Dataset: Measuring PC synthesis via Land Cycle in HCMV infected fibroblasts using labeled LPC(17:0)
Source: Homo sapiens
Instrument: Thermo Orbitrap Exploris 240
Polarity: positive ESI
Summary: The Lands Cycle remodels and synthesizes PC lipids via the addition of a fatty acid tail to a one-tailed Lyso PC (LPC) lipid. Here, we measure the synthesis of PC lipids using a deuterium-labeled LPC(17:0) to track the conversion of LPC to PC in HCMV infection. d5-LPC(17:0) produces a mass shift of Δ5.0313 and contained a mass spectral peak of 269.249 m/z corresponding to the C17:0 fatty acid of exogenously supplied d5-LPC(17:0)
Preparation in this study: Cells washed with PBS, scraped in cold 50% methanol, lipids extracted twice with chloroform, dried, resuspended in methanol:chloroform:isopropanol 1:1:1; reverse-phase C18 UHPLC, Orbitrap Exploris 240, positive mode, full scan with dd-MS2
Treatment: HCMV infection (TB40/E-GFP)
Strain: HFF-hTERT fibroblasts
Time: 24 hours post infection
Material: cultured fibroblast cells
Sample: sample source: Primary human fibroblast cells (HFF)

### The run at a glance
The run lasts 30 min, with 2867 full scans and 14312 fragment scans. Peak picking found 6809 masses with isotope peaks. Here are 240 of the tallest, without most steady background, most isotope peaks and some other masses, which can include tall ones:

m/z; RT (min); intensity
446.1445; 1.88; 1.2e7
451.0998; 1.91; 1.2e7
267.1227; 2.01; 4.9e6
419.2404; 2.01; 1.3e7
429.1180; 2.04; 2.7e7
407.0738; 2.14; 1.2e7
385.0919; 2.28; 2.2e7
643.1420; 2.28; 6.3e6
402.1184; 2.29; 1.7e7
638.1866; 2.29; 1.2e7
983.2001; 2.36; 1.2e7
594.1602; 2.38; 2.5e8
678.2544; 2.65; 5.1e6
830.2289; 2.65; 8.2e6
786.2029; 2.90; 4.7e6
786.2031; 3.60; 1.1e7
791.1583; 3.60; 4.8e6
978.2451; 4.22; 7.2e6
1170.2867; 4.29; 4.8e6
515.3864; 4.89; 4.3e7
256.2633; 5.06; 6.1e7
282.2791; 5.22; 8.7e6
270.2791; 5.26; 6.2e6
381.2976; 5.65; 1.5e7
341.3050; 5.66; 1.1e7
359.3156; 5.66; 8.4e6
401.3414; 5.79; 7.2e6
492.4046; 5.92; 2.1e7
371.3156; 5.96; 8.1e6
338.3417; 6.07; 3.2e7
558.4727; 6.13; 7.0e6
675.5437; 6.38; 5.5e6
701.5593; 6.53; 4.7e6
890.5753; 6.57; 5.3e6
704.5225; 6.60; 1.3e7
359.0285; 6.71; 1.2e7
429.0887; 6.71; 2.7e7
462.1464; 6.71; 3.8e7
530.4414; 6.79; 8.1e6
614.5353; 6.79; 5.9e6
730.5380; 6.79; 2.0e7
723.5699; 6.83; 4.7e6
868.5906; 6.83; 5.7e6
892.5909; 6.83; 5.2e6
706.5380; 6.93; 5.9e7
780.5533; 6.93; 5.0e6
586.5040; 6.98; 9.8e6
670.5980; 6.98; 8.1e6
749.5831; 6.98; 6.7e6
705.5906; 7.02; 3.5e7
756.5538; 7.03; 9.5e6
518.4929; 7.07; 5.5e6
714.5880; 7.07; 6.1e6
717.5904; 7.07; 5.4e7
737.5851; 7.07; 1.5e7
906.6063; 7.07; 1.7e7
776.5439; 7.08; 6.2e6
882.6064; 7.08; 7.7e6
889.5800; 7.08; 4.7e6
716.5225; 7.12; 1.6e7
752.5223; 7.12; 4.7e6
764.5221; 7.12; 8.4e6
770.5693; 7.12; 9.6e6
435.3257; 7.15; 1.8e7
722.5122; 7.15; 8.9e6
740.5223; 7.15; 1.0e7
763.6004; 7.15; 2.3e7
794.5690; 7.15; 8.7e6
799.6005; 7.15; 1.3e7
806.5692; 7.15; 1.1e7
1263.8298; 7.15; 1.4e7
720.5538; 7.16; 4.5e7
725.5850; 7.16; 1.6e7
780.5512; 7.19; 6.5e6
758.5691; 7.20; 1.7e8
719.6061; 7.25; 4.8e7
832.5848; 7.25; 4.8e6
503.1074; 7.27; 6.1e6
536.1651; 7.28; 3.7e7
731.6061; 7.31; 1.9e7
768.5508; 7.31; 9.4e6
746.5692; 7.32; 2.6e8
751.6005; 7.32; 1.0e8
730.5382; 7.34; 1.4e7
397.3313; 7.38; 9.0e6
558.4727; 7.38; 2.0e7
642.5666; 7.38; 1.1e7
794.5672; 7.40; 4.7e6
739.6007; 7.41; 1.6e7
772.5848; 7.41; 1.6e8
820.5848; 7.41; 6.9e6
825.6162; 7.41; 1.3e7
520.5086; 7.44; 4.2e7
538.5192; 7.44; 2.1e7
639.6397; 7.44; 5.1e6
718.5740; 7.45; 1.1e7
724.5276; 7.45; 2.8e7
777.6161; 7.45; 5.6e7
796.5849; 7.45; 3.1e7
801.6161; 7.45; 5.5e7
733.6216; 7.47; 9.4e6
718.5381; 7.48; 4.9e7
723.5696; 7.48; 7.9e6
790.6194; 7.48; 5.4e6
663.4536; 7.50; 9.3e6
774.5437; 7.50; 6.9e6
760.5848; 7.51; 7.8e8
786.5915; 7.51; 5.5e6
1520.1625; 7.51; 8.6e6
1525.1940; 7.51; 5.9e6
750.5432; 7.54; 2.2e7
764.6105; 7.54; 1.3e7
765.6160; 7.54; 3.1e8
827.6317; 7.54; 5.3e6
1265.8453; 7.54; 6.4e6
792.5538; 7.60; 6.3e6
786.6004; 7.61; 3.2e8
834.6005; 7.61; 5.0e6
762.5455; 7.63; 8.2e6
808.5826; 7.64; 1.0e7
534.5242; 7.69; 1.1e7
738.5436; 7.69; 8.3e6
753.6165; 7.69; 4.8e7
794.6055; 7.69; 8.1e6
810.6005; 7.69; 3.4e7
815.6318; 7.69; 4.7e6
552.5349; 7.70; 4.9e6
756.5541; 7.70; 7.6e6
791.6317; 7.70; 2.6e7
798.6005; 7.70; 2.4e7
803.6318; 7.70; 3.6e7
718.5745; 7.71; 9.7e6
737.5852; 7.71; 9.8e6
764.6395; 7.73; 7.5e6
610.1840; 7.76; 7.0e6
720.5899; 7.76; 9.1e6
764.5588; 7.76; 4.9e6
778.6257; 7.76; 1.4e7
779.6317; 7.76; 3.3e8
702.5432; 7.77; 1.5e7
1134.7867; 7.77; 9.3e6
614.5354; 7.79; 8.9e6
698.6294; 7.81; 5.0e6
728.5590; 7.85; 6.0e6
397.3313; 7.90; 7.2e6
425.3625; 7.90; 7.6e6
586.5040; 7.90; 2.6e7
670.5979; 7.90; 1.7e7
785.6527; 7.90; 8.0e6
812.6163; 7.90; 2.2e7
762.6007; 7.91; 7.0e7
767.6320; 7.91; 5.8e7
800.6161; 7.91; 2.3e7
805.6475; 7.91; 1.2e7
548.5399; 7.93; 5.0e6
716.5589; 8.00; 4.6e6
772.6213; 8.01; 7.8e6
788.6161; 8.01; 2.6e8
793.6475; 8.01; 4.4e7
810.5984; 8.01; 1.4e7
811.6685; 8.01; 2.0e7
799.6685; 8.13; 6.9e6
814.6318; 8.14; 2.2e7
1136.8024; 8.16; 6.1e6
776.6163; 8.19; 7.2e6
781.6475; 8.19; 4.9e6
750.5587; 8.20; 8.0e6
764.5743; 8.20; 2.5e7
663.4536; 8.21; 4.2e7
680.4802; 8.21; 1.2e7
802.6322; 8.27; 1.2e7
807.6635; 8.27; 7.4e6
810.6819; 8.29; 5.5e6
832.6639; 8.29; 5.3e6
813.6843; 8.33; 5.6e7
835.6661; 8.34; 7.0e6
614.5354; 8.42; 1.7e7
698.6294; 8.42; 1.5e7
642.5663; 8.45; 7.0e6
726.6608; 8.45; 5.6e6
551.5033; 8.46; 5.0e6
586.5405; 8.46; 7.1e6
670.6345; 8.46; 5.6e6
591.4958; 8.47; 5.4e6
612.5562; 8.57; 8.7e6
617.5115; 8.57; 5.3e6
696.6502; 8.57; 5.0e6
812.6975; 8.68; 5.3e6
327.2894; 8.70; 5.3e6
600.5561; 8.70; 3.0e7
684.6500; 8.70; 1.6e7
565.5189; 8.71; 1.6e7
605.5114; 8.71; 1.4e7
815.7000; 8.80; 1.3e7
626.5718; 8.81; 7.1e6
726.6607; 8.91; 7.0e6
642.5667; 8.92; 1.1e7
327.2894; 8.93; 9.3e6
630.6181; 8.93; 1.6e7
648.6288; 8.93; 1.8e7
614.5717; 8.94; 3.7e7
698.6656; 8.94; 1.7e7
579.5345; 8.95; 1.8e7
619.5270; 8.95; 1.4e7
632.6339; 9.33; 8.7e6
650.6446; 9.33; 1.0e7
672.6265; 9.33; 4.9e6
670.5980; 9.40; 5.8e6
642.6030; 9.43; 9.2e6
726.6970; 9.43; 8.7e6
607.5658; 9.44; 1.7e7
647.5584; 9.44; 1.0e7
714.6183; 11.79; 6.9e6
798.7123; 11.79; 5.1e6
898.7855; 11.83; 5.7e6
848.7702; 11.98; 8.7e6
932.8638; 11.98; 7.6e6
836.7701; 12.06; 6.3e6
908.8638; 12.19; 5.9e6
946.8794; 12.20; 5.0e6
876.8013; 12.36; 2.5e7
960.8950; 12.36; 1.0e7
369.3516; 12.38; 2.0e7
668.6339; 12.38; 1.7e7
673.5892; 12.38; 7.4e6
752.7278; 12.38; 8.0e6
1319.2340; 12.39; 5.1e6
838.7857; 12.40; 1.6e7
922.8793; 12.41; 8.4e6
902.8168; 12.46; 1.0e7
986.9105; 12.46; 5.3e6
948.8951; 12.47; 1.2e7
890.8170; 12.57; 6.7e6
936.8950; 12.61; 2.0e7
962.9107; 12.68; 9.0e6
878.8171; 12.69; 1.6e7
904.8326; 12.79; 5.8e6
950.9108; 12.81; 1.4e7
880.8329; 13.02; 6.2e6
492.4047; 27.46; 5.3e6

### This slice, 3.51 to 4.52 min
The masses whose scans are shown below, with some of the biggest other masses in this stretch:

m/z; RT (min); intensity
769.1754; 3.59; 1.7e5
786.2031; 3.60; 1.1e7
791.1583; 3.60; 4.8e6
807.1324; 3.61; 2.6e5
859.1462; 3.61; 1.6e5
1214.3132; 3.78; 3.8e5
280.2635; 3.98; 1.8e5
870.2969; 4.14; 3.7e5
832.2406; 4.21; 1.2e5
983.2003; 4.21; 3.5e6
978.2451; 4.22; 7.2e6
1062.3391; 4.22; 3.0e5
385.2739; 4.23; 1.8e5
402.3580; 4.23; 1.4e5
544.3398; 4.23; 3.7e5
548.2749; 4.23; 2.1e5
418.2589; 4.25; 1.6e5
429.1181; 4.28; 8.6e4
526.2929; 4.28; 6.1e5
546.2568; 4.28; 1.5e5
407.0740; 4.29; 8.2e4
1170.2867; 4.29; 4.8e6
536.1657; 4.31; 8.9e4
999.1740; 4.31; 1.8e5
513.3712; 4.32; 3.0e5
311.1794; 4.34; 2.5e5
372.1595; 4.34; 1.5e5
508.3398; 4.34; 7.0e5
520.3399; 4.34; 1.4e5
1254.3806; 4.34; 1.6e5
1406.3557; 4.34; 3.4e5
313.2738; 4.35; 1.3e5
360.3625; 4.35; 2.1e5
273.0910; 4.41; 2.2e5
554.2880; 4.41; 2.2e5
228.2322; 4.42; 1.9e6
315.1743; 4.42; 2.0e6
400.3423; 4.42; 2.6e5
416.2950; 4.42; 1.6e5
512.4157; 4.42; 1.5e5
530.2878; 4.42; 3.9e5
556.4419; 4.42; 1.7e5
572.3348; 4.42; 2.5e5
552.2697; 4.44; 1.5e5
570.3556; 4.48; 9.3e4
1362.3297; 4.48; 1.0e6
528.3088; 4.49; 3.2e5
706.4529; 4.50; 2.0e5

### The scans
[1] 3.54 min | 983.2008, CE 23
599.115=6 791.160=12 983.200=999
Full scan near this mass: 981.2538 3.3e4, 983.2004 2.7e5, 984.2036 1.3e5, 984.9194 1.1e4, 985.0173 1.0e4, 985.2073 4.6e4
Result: Likely O=C1OCCOC(=O)c2ccc(cc2)C(=O)OCCOC(=O)c2ccc(cc2)C(=O)OCCOC(=O)c2ccc(cc2)C(=O)OCCOC(=O)c2ccc(cc2)C(=O)OCCOC(=O)c2ccc1cc2 (C50H40O20, [M+Na]+). This ion alone may not settle the call. Confidence 0.75.
Assigned peaks: 599.115 C30H24NaO12+; 983.200 C50H40NaO20+ precursor

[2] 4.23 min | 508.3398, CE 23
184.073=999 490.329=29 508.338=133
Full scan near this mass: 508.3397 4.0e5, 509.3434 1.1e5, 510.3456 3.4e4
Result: Probably LPC 17:1, C25H50NO7P, as [M+H]+. Confidence 0.72.
Assigned peaks: 184.073 C5H15NO4P+; 508.338 C25H51NO7P+ precursor

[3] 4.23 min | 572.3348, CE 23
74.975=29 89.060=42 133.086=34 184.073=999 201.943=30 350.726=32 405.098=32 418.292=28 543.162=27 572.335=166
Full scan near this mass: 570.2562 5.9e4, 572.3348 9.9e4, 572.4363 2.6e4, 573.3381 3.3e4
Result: Best ion formula, uncertain: C29H51NO8P+. A better scan would help confirm this. Confidence 0.71.
Assigned peaks: 184.073 C5H15NO4P+; 572.335 C29H51NO8P+ precursor

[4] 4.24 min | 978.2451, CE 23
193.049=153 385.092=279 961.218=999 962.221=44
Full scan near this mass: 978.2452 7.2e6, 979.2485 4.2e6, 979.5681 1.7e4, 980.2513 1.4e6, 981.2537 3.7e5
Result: This mass peaks at the same time as that of scan 1, and the two masses fit one molecule, C50H40O20, as [M+Na]+ there and [M+NH4]+ here. Likely O=C1OCCOC(=O)c2ccc(cc2)C(=O)OCCOC(=O)c2ccc(cc2)C(=O)OCCOC(=O)c2ccc(cc2)C(=O)OCCOC(=O)c2ccc(cc2)C(=O)OCCOC(=O)c2ccc1cc2 (C50H40O20, [M+NH4]+). Confidence 0.80.
Assigned peaks: 193.049 C10H9O4+; 385.092 C20H17O8+; 961.218 C50H41O20+ (loss of NH3)
Candidates for C50H40O20 [M+NH4]+, with the chance of each: O=C1OCCOC(=O)c2ccc(cc2)C(=O)OCCOC(=O)c2ccc(cc2)C(=O)OCCOC(=O)c2ccc(cc2)C(=O)OCCOC(=O)c2ccc(cc2)C(=O)OCCOC(=O)c2ccc1cc2 (0.80); none of these (0.20)

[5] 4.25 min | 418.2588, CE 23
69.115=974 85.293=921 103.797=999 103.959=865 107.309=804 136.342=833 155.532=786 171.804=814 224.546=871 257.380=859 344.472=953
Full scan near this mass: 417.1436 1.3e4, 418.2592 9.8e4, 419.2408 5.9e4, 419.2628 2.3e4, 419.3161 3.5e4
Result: Best ion formula, uncertain: C24H36NO5+. A better scan would help confirm this. Much of the strong signal is not assigned to this ion.

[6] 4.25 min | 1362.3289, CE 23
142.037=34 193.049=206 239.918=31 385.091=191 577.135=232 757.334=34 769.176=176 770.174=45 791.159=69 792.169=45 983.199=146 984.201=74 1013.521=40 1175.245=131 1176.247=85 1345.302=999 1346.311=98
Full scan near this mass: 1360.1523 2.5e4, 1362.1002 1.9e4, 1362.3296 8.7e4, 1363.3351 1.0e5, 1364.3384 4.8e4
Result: Tentatively O=C1OCCOC(=O)c2ccc(cc2)C(=O)OCCOC(=O)c2ccc(cc2)C(=O)OCCOC(=O)c2ccc(cc2)C(=O)OCCOC(=O)c2ccc(cc2)C(=O)OCCOC(=O)c2ccc(cc2)C(=O)OCCOC(=O)c2ccc(cc2)C(=O)OCCOC(=O)c2ccc1cc2 or a related isomer (C70H56O28, [M+NH4]+). Confidence 0.51.
Assigned peaks: 193.049 C10H9O4+; 385.091 C20H17O8+; 983.199 C59H35O15+; 1175.245 C62H47O24+; 1345.302 C70H57O28+ (loss of NH3)
Candidates for C70H56O28 [M+NH4]+, with the chance of each: O=C1OCCOC(=O)c2ccc(cc2)C(=O)OCCOC(=O)c2ccc(cc2)C(=O)OCCOC(=O)c2ccc(cc2)C(=O)OCCOC(=O)c2ccc(cc2)C(=O)OCCOC(=O)c2ccc(cc2)C(=O)OCCOC(=O)c2ccc(cc2)C(=O)OCCOC(=O)c2ccc1cc2 (0.18); none of these (0.82)

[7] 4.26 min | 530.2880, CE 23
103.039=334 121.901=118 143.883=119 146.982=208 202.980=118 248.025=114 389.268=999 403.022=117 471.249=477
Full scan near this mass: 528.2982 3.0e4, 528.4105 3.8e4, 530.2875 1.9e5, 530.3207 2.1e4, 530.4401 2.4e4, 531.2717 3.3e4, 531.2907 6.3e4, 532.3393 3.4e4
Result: Best ion formula, uncertain: C26H45NO8P+.
Assigned peaks: 103.039 C4H7O3+; 389.268 C24H37O4+; 471.249 C24H40O7P+ (loss of C2H5NO)

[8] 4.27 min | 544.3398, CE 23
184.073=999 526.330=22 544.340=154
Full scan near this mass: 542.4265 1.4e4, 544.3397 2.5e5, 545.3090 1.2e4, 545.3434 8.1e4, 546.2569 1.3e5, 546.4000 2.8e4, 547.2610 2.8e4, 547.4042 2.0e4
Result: Probably LPC 20:4, C28H50NO7P, as [M+H]+. Confidence 0.87.
Assigned peaks: 184.073 C5H15NO4P+; 544.340 C28H51NO7P+ precursor

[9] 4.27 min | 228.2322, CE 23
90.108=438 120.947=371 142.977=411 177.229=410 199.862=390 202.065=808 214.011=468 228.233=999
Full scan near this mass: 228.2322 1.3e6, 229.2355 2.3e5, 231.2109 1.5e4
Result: Ion formula C14H30NO+; adduct and structure open. A better scan would help confirm this. Much of the strong signal is not assigned to this ion.

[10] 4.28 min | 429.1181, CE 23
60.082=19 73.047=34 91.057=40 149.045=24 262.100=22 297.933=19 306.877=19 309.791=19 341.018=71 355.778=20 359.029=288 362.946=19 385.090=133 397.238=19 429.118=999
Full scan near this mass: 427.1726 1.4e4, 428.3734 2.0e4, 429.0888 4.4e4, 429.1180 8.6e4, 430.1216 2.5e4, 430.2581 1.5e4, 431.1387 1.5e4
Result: Reads as siloxane background ion. Confidence 0.95.

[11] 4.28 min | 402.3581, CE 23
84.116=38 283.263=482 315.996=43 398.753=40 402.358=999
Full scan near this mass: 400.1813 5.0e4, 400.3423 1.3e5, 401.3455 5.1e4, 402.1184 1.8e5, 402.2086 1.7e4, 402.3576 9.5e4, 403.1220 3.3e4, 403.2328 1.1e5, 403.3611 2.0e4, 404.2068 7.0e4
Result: Best ion formula, uncertain: C23H48NO4+. Confidence 0.52. The spectrum may be mixed.
Assigned peaks: 283.263 C18H35O2+; 402.358 C23H48NO4+ precursor

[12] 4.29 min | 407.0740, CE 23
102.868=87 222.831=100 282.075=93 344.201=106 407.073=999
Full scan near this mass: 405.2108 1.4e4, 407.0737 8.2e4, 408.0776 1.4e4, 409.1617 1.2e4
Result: Best ion formula, uncertain: C20H16NaO8+. This ion alone may not settle the call.

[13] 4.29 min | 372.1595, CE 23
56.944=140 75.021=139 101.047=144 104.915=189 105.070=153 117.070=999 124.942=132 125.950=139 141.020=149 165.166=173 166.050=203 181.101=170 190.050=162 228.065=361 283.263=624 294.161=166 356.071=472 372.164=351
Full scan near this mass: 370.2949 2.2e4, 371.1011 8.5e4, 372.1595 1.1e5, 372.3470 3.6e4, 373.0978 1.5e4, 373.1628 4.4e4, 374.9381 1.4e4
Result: Best ion formula, uncertain: C24H22NO3+. A better scan would help confirm this. Confidence 0.87.
Assigned peaks: 105.070 C8H9+; 117.070 C9H9+; 166.050 C8H8NO3+; 181.101 C14H13+; 190.050 C10H8NO3+; 228.065 C13H10NO3+; 372.164 C24H22NO3+ precursor

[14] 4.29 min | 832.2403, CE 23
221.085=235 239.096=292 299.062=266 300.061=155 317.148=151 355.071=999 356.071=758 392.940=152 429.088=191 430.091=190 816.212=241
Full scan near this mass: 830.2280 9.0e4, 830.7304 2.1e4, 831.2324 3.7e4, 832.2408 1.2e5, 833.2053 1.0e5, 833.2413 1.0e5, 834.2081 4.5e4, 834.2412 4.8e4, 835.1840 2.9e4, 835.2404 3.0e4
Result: Reads as siloxane background ion. Confidence 0.95.

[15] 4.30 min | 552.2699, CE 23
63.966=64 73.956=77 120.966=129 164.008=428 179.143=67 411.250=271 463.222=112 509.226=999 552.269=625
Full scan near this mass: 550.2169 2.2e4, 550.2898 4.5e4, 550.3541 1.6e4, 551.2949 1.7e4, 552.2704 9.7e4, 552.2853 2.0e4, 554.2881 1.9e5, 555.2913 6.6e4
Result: Best ion formula, uncertain: C26H44NNaO8P+.
Assigned peaks: 164.008 C2H8NNaO4P+; 179.143 C12H19O+; 411.250 C24H36NaO4+; 463.222 C23H37NaO6P+ (loss of C3H7NO2); 509.226 C24H39NaO8P+ (loss of C2H5N); 552.269 C26H44NNaO8P+ precursor

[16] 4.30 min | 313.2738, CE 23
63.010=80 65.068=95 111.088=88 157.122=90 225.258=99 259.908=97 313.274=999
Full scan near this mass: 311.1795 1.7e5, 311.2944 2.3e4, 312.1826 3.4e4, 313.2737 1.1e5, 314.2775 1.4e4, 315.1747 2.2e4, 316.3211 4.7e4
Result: Best ion formula, uncertain: C19H37O3+. A better scan would help confirm this.

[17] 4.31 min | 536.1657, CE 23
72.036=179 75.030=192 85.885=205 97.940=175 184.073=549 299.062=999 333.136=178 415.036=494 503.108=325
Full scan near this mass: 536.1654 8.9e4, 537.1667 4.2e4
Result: Reads as siloxane background ion. Confidence 0.95.

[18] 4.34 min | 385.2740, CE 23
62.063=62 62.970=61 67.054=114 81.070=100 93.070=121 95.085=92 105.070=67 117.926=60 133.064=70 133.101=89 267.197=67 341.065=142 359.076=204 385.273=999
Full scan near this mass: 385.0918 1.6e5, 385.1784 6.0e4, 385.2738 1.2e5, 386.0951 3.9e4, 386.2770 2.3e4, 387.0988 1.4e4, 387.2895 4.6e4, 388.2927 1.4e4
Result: Best ion formula, uncertain: C25H37O3+. A better scan would help confirm this. Confidence 0.82. The spectrum may be mixed.
Assigned peaks: 67.054 C5H7+; 81.070 C6H9+; 93.070 C7H9+; 95.085 C7H11+; 105.070 C8H9+; 133.064 C9H9O+; 133.101 C10H13+; 385.273 C25H37O3+ precursor
Candidates for C25H36O3 [M+H]+, with the chance of each: CCC1CCCCC(C)C(=O)C2=CC3C(C=C(C)C4CCCC43)C2CC(=O)O1 (0.19); CC12CCC3C(CCC4=CC(=O)CC(C)(OC5CC=CC5)C43C)C1CCC2O (0.06); none of these (0.75)

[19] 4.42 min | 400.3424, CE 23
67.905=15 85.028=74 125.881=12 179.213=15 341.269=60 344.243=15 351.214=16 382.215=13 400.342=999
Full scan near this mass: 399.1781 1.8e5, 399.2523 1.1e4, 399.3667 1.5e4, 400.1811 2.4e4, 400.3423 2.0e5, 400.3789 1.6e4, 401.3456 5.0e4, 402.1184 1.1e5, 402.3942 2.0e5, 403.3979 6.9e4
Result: Ion formula C23H46NO4+; adduct and structure open. Confidence 0.99. Class: Fatty Acyls.
Assigned peaks: 85.028 C4H5O2+; 341.269 C20H37O4+ (loss of C3H9N); 400.342 C23H46NO4+ precursor

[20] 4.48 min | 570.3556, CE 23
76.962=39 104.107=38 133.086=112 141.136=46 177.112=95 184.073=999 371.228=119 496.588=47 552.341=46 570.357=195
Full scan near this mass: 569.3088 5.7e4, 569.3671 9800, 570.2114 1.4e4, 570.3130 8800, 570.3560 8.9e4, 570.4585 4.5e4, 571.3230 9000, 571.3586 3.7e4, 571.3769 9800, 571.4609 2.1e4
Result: Level 3: LPC 22:5 | C30H52NO7P | [M+H]+.
Assigned peaks: 184.073 C5H15NO4P+; 570.357 C30H53NO7P+ precursor

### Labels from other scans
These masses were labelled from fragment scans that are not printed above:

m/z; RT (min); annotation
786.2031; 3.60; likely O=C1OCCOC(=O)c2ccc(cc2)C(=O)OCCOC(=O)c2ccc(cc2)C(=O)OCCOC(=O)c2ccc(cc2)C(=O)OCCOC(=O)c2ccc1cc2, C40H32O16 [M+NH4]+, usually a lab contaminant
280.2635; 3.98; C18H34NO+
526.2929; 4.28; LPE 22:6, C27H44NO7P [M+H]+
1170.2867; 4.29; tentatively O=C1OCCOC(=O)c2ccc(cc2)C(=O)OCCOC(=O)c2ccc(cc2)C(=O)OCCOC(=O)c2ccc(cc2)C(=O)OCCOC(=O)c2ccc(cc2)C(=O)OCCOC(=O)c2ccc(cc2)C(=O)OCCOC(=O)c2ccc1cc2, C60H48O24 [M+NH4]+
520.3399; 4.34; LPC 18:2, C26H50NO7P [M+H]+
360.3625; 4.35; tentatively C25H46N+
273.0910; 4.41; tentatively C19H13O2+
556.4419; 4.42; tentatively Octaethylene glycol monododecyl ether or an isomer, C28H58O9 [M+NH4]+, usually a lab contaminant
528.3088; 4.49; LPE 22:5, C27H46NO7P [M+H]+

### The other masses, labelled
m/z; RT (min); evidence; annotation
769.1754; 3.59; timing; probably [M+H]+ of the molecule that gives 786.2031 (C40H32O16), usually a lab contaminant
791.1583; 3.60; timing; probably [M+Na]+ of the molecule that gives 786.2031 (C40H32O16), usually a lab contaminant
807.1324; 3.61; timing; probably [M+K]+ of the molecule that gives 786.2031 (C40H32O16), usually a lab contaminant
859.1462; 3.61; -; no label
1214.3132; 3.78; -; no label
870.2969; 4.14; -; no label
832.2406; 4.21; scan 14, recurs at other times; probably a siloxane background ion (perhaps background, or a peak's tail)
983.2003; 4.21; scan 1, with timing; probably [M+Na]+ of the molecule that gives 978.2451 (C50H40O20), usually a lab contaminant
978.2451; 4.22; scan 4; likely O=C1OCCOC(=O)c2ccc(cc2)C(=O)OCCOC(=O)c2ccc(cc2)C(=O)OCCOC(=O)c2ccc(cc2)C(=O)OCCOC(=O)c2ccc(cc2)C(=O)OCCOC(=O)c2ccc1cc2, C50H40O20 [M+NH4]+, usually a lab contaminant
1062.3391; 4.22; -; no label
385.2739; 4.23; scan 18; tentatively C25H37O3+ (the spectrum may be mixed)
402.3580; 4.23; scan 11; tentatively C23H48NO4+ (the spectrum may be mixed)
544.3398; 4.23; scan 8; likely LPC 20:4, C28H50NO7P [M+H]+
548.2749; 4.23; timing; probably [M+Na]+ of the molecule that gives 526.2929 (LPE 22:6)
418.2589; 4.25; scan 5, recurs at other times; tentatively C24H36NO5+ (the spectrum may be mixed) (perhaps background, or a peak's tail)
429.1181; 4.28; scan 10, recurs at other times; probably a siloxane background ion (perhaps background, or a peak's tail)
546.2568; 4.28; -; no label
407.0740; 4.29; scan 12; tentatively C20H16NaO8+
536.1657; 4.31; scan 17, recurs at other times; probably a siloxane background ion (perhaps background, or a peak's tail)
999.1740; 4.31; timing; probably [M+K]+ of the molecule that gives 978.2451 (C50H40O20), usually a lab contaminant
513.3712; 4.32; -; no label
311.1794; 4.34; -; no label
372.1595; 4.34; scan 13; tentatively C24H22NO3+
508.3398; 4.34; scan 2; likely LPC 17:1, C25H50NO7P [M+H]+, often an added standard
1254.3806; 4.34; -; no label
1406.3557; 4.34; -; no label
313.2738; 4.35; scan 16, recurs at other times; tentatively C19H37O3+ (perhaps background, or a peak's tail)
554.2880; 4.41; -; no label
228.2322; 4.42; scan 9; probably C14H30NO+ (the spectrum may be mixed)
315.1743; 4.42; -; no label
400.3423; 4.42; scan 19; C23H46NO4+
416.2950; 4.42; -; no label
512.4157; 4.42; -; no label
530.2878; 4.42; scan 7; tentatively C26H45NO8P+
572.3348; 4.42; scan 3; tentatively C29H51NO8P+
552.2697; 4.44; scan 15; tentatively C26H44NNaO8P+
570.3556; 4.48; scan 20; LPC 22:5, C30H52NO7P [M+H]+
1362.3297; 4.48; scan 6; tentatively O=C1OCCOC(=O)c2ccc(cc2)C(=O)OCCOC(=O)c2ccc(cc2)C(=O)OCCOC(=O)c2ccc(cc2)C(=O)OCCOC(=O)c2ccc(cc2)C(=O)OCCOC(=O)c2ccc(cc2)C(=O)OCCOC(=O)c2ccc(cc2)C(=O)OCCOC(=O)c2ccc1cc2 or an isomer, C70H56O28 [M+NH4]+
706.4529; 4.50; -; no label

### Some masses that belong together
- At 3.60 min, 4 masses probably come from one molecule, likely O=C1OCCOC(=O)c2ccc(cc2)C(=O)OCCOC(=O)c2ccc(cc2)C(=O)OCCOC(=O)c2ccc(cc2)C(=O)OCCOC(=O)c2ccc1cc2 (C40H32O16), usually a lab contaminant: 786.2031 [M+NH4]+, 769.1754 [M+H]+, 791.1583 [M+Na]+ and 807.1324 [M+K]+.
- At 4.22 min, 3 masses probably come from one molecule, likely O=C1OCCOC(=O)c2ccc(cc2)C(=O)OCCOC(=O)c2ccc(cc2)C(=O)OCCOC(=O)c2ccc(cc2)C(=O)OCCOC(=O)c2ccc(cc2)C(=O)OCCOC(=O)c2ccc1cc2 (C50H40O20), usually a lab contaminant: 978.2451 [M+NH4]+, 983.2003 [M+Na]+ and 999.1740 [M+K]+.
- At 4.28 min, 2 masses probably come from one molecule, LPE 22:6 (C27H44NO7P): 526.2929 [M+H]+ and 548.2749 [M+Na]+.